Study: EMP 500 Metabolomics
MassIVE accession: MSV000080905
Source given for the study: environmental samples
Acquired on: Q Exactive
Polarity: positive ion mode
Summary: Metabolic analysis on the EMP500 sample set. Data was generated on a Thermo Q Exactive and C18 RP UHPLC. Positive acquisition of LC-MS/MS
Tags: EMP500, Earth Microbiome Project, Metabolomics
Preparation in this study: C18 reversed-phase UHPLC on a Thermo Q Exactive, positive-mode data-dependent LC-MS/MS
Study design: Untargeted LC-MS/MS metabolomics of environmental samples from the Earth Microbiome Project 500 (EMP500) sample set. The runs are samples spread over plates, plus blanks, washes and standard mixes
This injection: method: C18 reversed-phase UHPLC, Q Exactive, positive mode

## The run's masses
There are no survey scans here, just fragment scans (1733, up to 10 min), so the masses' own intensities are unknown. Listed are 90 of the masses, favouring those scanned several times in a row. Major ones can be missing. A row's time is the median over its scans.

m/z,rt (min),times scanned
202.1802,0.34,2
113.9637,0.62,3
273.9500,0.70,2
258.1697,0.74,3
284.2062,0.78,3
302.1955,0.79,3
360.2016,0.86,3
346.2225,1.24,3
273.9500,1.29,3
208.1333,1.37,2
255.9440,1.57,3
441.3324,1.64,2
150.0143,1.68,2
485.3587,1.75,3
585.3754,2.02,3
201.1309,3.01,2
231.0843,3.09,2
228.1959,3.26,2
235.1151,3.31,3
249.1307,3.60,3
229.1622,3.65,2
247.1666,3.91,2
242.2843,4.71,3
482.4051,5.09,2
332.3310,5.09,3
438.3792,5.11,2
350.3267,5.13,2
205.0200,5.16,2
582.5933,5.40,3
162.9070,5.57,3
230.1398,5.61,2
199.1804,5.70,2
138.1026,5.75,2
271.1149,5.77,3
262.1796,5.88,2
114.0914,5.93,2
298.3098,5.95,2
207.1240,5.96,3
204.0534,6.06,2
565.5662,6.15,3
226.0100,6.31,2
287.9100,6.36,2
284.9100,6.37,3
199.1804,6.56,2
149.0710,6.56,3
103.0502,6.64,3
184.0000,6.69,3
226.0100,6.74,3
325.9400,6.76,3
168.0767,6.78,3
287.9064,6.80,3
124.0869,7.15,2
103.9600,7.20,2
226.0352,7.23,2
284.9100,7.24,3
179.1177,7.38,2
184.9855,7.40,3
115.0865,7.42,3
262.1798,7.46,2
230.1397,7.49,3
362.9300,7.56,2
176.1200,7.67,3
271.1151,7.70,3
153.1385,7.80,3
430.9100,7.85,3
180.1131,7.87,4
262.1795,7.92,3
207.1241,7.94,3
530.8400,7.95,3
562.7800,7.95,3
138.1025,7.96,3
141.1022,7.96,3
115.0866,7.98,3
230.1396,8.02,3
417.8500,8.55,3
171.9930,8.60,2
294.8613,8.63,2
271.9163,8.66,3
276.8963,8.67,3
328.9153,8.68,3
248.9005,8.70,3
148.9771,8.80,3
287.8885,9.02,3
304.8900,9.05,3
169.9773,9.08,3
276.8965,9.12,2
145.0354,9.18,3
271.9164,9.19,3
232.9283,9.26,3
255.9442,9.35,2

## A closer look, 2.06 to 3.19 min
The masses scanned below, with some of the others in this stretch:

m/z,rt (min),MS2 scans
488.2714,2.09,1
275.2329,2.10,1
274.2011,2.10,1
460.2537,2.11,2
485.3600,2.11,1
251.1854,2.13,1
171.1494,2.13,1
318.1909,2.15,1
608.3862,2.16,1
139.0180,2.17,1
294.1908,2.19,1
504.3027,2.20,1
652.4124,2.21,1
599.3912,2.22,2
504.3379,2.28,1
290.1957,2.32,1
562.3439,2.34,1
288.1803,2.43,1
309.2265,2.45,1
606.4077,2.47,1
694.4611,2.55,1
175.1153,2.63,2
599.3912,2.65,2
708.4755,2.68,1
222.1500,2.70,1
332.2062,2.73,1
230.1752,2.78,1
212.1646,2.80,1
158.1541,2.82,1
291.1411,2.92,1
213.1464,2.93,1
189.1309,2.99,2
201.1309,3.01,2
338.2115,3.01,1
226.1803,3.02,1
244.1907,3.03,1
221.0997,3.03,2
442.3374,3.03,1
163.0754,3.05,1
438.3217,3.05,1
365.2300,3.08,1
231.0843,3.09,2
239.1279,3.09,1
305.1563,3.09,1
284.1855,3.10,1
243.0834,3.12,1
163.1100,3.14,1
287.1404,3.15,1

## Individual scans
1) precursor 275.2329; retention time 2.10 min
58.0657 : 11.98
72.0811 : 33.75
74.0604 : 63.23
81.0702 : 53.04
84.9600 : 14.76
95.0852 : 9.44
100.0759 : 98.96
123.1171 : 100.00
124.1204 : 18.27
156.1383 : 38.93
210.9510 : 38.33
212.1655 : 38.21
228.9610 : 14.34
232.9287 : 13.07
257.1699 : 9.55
Tentative composition C14H31N2O3+. Another ion of the same compound would help confirm this.
Peak formulas, by exact mass:
58.0657 = C3H8N+
72.0811 = C4H10N+
74.0604 = C3H8NO+
81.0702 = C6H9+
95.0852 = C7H11+
100.0759 = C5H10NO+ loss of C9H21NO2
123.1171 = C9H15+
156.1383 = C9H18NO+ loss of C5H13NO2
212.1655 = C12H22NO2+

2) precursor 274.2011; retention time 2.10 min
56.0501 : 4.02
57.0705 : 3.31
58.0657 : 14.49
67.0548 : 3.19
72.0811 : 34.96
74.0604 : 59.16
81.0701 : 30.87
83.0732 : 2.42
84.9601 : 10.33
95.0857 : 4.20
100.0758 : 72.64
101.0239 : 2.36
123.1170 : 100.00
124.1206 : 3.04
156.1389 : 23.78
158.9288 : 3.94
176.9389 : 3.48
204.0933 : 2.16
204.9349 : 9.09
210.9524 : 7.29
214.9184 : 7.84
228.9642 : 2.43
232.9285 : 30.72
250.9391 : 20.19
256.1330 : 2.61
C14H28NO4+; most likely C14H27NO4 as [M+H]+. No structure assigned.
Peak formulas, by exact mass:
56.0501 = C3H6N+
58.0657 = C3H8N+
72.0811 = C4H10N+
74.0604 = C3H8NO+
81.0701 = C6H9+ loss of C8H19NO4
95.0857 = C7H11+ loss of C7H17NO4
100.0758 = C5H10NO+ loss of C9H18O3
123.1170 = C9H15+ loss of C5H13NO4
156.1389 = C9H18NO+ loss of C5H10O3

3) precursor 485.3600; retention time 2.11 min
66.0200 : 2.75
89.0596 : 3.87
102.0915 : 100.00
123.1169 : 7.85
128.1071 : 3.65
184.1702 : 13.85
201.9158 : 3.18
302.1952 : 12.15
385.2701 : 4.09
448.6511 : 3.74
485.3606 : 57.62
[M+H]+ of C26H48N2O6, probably CC1(C)CC(OC(=O)CCC(=O)OC2CC(C)(C)N(CCO)C(C)(C)C2)CC(C)(C)N1CCO. Likely class: Piperidines.
Peak formulas, by exact mass:
102.0915 = C5H12NO+
123.1169 = C9H15+
184.1702 = C11H22NO+ from *C1CC(C)(C)N(CCO)C(C)(C)C1
302.1952 = C15H28NO5+ from *OC(=O)CCC(=O)OC1CC(C)(C)N(CCO)C(C)(C)C1
385.2701 = C20H37N2O5+ loss of C6H12O
485.3606 = C26H49N2O6+ (precursor)
Candidates for C26H48N2O6 [M+H]+, with the chance of each:
CC1(C)CC(OC(=O)CCC(=O)OC2CC(C)(C)N(CCO)C(C)(C)C2)CC(C)(C)N1CCO (71%)
CCON1C(C)(C)CC(OC(=O)CCC(=O)OC2CC(C)(C)N(OCC)C(C)(C)C2)CC1(C)C (4%)
none of these (25%)

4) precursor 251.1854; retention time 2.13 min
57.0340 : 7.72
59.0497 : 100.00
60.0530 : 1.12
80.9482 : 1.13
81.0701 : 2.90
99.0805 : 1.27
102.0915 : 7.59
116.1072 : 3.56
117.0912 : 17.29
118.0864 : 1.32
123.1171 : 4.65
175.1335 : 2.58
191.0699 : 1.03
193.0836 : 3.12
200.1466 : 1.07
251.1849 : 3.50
Tentatively Tetrapropylene glycol, CC(O)COC(C)COC(C)COC(C)CO (C12H26O5, [M+H]+). Likely class: Organooxygen compounds.
Peak formulas, by exact mass:
57.0340 = C3H5O+
59.0497 = C3H7O+ loss of C9H20O4
117.0912 = C6H13O2+ loss of C6H14O3
123.1171 = C9H15+
251.1849 = C12H27O5+ (precursor)
Candidates for C12H26O5 [M+H]+, with the chance of each:
Tetrapropylene glycol, CC(O)COC(C)COC(C)COC(C)CO (52%)
CC(O)COCC(C)OC(C)COCC(C)O (7%)
1-[2-[2-(2-hydroxypropoxy)propoxy]propoxy]propan-2-ol, CC(O)COCC(C)OCC(C)OCC(C)O (6%)
3-[3-[3-(3-hydroxypropoxy)propoxy]propoxy]propan-1-ol, OCCCOCCCOCCCOCCCO (4%)
none of these (31%)

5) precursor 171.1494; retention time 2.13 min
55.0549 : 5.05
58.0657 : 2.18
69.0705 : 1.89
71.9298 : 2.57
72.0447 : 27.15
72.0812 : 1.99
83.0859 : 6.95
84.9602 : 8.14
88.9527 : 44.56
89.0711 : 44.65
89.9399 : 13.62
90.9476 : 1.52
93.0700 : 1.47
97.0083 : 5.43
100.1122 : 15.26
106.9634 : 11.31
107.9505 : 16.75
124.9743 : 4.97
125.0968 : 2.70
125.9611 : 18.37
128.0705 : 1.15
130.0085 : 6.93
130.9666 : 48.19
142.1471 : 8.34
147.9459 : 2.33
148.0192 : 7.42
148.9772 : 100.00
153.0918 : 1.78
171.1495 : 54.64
Tentative composition C9H19N2O+. Some main peaks are unassigned, so the spectrum may be mixed.

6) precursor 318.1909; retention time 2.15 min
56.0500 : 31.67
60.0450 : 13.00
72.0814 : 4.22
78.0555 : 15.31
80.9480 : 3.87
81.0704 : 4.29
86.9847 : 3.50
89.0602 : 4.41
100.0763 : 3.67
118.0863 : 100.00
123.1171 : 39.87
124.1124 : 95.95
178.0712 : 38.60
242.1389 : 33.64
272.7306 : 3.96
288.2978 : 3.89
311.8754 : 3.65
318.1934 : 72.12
Tentative composition C15H28NO6+.
Peak formulas, by exact mass:
56.0500 = C3H6N+
60.0450 = C2H6NO+
72.0814 = C4H10N+
78.0555 = C2H8NO2+
81.0704 = C6H9+
89.0602 = C4H9O2+
118.0863 = C5H12NO2+
123.1171 = C9H15+ loss of C6H13NO6
124.1124 = C8H14N+ loss of C7H14O6
178.0712 = C6H12NO5+ loss of C9H16O
242.1389 = C12H20NO4+ loss of C3H8O2
318.1934 = C15H28NO6+ (precursor)

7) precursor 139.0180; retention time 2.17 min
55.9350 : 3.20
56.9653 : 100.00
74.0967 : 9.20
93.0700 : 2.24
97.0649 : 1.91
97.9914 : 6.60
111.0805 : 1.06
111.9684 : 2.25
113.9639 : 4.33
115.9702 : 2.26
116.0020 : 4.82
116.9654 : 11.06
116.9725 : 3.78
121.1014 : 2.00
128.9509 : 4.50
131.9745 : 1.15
Reads as inorganic or metal-containing ion.

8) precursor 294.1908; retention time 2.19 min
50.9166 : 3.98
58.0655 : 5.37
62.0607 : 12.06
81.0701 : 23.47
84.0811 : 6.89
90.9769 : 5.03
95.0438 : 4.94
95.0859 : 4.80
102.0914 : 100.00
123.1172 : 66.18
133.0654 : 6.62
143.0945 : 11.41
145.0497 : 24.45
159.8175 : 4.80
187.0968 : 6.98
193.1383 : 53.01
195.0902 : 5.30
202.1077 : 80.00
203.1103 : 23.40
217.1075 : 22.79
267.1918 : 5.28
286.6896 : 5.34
Tentative composition C13H28NO6+. This scan alone may not settle the call.
Peak formulas, by exact mass:
81.0701 = C6H9+
95.0859 = C7H11+
123.1172 = C9H15+
133.0654 = C9H9O+
145.0497 = C6H9O4+
217.1075 = C10H17O5+

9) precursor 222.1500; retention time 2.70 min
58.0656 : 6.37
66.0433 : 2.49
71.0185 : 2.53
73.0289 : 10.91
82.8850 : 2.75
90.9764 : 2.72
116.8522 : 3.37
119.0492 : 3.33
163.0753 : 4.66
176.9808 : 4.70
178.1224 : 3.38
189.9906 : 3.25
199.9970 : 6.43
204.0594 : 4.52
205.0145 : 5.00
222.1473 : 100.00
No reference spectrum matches. No confident formula. Fragments with one fitting formula: 73.0289 C3H5O2+, 58.0656 C3H8N+.

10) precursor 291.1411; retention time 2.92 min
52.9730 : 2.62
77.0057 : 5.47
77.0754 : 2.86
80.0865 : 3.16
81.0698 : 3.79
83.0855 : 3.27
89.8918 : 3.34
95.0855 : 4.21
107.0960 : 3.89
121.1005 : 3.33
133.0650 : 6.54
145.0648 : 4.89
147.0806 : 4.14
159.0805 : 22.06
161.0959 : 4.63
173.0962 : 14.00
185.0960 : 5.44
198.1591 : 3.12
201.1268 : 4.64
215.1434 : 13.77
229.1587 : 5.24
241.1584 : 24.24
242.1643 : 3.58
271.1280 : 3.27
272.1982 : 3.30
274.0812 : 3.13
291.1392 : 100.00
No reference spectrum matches. Candidate ion formulas, none certain: C17H23O2S+, score 0.56. If C17H23O2S+: assigned product ions: 241.1584 C17H21O+, 229.1587 C16H21O+, 215.1434 C15H19O+, 201.1268 C14H17O+, 185.0960 C13H13O+, 173.0962 C12H13O+, 161.0959 C11H13O+, 159.0805 C11H11O+, 147.0806 C10H11O+, 145.0648 C10H9O+, 133.0650 C9H9O+, 121.1005 C9H13+, 95.0855 C7H11+, 83.0855 C6H11+, 81.0698 C6H9+, 77.0057 C2H5OS+.

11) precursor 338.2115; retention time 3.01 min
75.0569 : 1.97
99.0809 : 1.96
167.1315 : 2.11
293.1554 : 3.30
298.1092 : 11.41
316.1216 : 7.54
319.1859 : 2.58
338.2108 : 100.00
Tentative composition C22H28NO2+. This scan alone may not settle the call.

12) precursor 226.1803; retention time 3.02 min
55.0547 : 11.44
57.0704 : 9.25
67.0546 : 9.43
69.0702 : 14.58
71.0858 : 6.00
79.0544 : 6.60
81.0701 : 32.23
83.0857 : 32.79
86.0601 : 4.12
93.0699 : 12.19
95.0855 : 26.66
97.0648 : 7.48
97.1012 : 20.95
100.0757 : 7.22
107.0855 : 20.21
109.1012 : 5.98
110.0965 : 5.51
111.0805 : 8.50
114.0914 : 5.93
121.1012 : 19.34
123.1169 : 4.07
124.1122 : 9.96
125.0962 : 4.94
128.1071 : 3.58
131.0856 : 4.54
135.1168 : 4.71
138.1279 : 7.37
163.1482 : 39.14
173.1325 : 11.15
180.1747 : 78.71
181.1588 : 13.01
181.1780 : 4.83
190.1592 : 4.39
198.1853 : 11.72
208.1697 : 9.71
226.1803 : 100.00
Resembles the [M+H-H2O]+ spectrum of FA 13:1;O2 (m/z 227.1642); the precursor differs by +HN -O. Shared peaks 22, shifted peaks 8. That gives C13H24NO2+. Most simply O replaced by NH (such as acid to amide), position undetermined. The link is tentative.
Peak formulas, by exact mass:
55.0547 = C4H7+ loss of C9H17NO2
57.0704 = C4H9+ loss of C9H15NO2
67.0546 = C5H7+ loss of C8H17NO2
69.0702 = C5H9+ loss of C8H15NO2
71.0858 = C5H11+ loss of C8H13NO2
79.0544 = C6H7+ loss of C7H17NO2
81.0701 = C6H9+ loss of C7H15NO2
83.0857 = C6H11+ loss of C7H13NO2
93.0699 = C7H9+ loss of C6H15NO2
95.0855 = C7H11+ loss of C6H13NO2
97.0648 = C6H9O+ loss of C7H15NO
97.1012 = C7H13+ loss of C6H11NO2
100.0757 = C5H10NO+ loss of C8H14O
107.0855 = C8H11+ loss of C5H13NO2
109.1012 = C8H13+ loss of C5H11NO2
110.0965 = C7H12N+ loss of C6H12O2
111.0805 = C7H11O+ loss of C6H13NO
114.0914 = C6H12NO+ loss of C7H12O
121.1012 = C9H13+ loss of C4H11NO2
123.1169 = C9H15+ loss of C4H9NO2
124.1122 = C8H14N+ loss of C5H10O2
125.0962 = C8H13O+ loss of C5H11NO
128.1071 = C7H14NO+ loss of C6H10O
135.1168 = C10H15+ loss of C3H9NO2
138.1279 = C9H16N+ loss of C4H8O2
163.1482 = C12H19+ loss of CH5NO2
180.1747 = C12H22N+ loss of CH2O2
181.1588 = C12H21O+ loss of CH3NO
226.1803 = C13H24NO2+ (precursor)

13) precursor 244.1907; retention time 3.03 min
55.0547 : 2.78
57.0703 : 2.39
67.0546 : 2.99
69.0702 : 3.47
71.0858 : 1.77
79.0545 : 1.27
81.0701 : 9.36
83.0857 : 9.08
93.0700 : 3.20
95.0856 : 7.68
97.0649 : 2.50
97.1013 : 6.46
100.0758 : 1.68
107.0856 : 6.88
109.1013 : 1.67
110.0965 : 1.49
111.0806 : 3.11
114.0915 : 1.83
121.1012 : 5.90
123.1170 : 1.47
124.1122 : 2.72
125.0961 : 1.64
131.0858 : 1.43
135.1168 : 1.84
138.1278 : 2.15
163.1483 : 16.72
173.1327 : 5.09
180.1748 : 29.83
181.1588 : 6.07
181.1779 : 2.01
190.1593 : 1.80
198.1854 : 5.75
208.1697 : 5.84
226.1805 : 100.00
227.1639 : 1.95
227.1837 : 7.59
C13H26NO3+; most likely C13H25NO3 as [M+H]+. No structure assigned. Likely class: Fatty Acyls.
Peak formulas, by exact mass:
81.0701 = C6H9+ loss of C7H17NO3
83.0857 = C6H11+ loss of C7H15NO3
95.0856 = C7H11+ loss of C6H15NO3
97.1013 = C7H13+ loss of C6H13NO3
107.0856 = C8H11+
121.1012 = C9H13+
163.1483 = C12H19+
173.1327 = C13H17+
180.1748 = C12H22N+ loss of CH2O2 + H2O
181.1588 = C12H21O+ loss of CH5NO2
198.1854 = C12H24NO+ loss of CH2O2
208.1697 = C13H22NO+ loss of 2 H2O
226.1805 = C13H24NO2+ loss of H2O
Candidates for C13H25NO3 [M+H]+, with the chance of each:
13-amino-13-oxotridecanoic acid, NC(=O)CCCCCCCCCCCC(=O)O (in silico) (21%)
none of these (79%)

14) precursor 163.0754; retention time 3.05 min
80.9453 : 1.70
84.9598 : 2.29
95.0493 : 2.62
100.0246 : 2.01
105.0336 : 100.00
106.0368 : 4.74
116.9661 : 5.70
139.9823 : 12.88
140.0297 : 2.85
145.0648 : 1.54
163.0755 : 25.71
Ion formula C10H11O2+; adduct and structure open. Possibly formed in the source.
Peak formulas, by exact mass:
105.0336 = C7H5O+ loss of C3H6O
163.0755 = C10H11O2+ (precursor)

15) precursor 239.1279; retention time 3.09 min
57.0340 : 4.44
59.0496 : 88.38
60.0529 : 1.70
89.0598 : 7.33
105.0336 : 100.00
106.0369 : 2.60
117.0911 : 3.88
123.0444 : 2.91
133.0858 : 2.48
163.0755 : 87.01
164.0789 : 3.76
C13H19O4+; most likely C13H18O4 as [M+H]+. No structure assigned.
Peak formulas, by exact mass:
57.0340 = C3H5O+ loss of C10H14O3
59.0496 = C3H7O+ loss of C10H12O3
89.0598 = C4H9O2+ loss of C9H10O2
105.0336 = C7H5O+ loss of C6H14O3
163.0755 = C10H11O2+ loss of C3H8O2
Candidates for C13H18O4 [M+H]+, with the chance of each:
2-[2-(2-methoxyethoxy)ethoxy]-1-phenylethanone, COCCOCCOCC(=O)c1ccccc1 (14%)
1-(2-hydroxypropoxy)propan-2-yl benzoate, CC(O)COCC(C)OC(=O)c1ccccc1 (9%)
none of these (77%)

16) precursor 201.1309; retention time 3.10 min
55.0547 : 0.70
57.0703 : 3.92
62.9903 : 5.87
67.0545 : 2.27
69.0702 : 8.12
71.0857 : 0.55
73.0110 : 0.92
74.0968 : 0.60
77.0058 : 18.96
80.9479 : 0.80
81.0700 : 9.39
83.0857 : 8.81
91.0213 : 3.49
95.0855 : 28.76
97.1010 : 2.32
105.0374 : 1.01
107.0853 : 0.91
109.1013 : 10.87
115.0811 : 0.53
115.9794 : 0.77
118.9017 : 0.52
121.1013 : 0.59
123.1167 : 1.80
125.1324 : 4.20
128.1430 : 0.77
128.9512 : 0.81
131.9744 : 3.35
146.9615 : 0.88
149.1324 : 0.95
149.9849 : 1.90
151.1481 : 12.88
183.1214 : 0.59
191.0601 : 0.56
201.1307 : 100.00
Ion formula C11H21OS+; adduct and structure open.
Peak formulas, by exact mass:
57.0703 = C4H9+ loss of C7H12OS
62.9903 = CH3OS+ loss of C10H18
67.0545 = C5H7+ loss of C6H14OS
69.0702 = C5H9+ loss of C6H12OS
77.0058 = C2H5OS+ loss of C9H16
81.0700 = C6H9+ loss of C5H12OS
83.0857 = C6H11+ loss of C5H10OS
91.0213 = C3H7OS+ loss of C8H14
95.0855 = C7H11+ loss of C4H10OS
97.1010 = C7H13+ loss of C4H8OS
109.1013 = C8H13+ loss of C3H8OS
123.1167 = C9H15+ loss of C2H6OS
125.1324 = C9H17+ loss of C2H4OS
151.1481 = C11H19+ loss of H2OS
201.1307 = C11H21OS+ (precursor)

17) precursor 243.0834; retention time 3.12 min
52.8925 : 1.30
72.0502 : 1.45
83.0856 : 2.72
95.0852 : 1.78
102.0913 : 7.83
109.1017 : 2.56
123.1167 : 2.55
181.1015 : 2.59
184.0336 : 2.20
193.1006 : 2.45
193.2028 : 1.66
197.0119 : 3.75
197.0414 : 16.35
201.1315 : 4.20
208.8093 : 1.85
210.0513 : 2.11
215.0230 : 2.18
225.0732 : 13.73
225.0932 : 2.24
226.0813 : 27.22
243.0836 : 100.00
Ion formula C13H16NaOS+; adduct and structure open. Another ion of the same compound would help confirm this.

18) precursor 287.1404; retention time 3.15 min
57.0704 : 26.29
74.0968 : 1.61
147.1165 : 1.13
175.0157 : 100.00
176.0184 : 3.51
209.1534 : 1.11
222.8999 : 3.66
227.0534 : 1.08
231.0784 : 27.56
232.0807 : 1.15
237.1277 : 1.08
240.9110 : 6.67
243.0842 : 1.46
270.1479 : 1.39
C14H24O4P+; most likely C14H23O4P as [M+H]+. No structure assigned.
Peak formulas, by exact mass:
57.0704 = C4H9+
175.0157 = C6H8O4P+ loss of C8H16
231.0784 = C10H16O4P+ loss of C4H8

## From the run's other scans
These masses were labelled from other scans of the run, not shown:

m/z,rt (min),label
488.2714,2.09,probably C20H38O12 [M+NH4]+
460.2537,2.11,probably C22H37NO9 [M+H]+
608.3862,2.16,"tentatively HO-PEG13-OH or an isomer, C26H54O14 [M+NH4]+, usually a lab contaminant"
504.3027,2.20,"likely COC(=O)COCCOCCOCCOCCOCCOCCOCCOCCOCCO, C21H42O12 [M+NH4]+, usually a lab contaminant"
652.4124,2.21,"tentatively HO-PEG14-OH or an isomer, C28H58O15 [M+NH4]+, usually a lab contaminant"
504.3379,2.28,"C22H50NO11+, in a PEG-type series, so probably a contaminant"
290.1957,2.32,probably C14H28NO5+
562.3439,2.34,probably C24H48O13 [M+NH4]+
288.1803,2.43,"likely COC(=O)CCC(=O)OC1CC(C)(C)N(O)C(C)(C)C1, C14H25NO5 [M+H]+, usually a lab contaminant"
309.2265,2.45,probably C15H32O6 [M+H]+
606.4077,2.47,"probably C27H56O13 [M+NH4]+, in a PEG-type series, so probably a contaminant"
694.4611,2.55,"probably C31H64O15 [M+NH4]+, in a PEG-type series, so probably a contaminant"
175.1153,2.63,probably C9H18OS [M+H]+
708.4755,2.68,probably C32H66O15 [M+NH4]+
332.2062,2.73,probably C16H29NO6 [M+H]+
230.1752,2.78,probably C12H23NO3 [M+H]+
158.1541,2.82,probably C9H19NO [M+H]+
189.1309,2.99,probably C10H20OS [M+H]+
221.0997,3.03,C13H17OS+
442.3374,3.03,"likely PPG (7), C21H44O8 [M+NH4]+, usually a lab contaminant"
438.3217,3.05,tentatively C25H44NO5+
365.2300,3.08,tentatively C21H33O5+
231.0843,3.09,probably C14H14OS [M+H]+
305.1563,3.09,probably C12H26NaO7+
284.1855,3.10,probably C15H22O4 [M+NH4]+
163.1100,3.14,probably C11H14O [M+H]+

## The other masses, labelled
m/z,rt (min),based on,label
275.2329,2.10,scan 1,tentatively C14H31N2O3+
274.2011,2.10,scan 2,probably C14H27NO4 [M+H]+
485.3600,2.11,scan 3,"likely CC1(C)CC(OC(=O)CCC(=O)OC2CC(C)(C)N(CCO)C(C)(C)C2)CC(C)(C)N1CCO, C26H48N2O6 [M+H]+, usually a lab contaminant"
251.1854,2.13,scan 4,"tentatively Tetrapropylene glycol, C12H26O5 [M+H]+, usually a lab contaminant"
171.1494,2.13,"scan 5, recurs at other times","tentatively C9H19N2O+ (the spectrum may be mixed) (perhaps background, or a peak's tail)"
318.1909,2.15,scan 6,tentatively C15H28NO6+
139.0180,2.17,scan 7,probably an inorganic or metal-containing ion
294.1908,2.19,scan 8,tentatively C13H28NO6+
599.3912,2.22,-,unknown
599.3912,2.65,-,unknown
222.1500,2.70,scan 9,unknown
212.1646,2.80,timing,probably [M+H-H2O]+ of the molecule that gives 230.1752 (C12H23NO3)
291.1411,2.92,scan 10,unknown
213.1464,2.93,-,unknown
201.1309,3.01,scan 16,C11H21OS+
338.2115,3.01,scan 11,tentatively C22H28NO2+
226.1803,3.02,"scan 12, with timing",probably [M+H-H2O]+ of the molecule that gives 244.1907 (C13H25NO3)
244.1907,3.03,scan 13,probably C13H25NO3 [M+H]+
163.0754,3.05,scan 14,C10H11O2+
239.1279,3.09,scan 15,probably C13H18O4 [M+H]+
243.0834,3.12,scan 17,probably C13H16NaOS+
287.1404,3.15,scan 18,probably C14H23O4P [M+H]+

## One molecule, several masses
- At 2.78 min, 2 masses probably come from one molecule, C12H23NO3: 230.1752 [M+H]+ and 212.1646 [M+H-H2O]+.
- At 3.03 min, 2 masses probably come from one molecule, C13H25NO3: 244.1907 [M+H]+ and 226.1803 [M+H-H2O]+.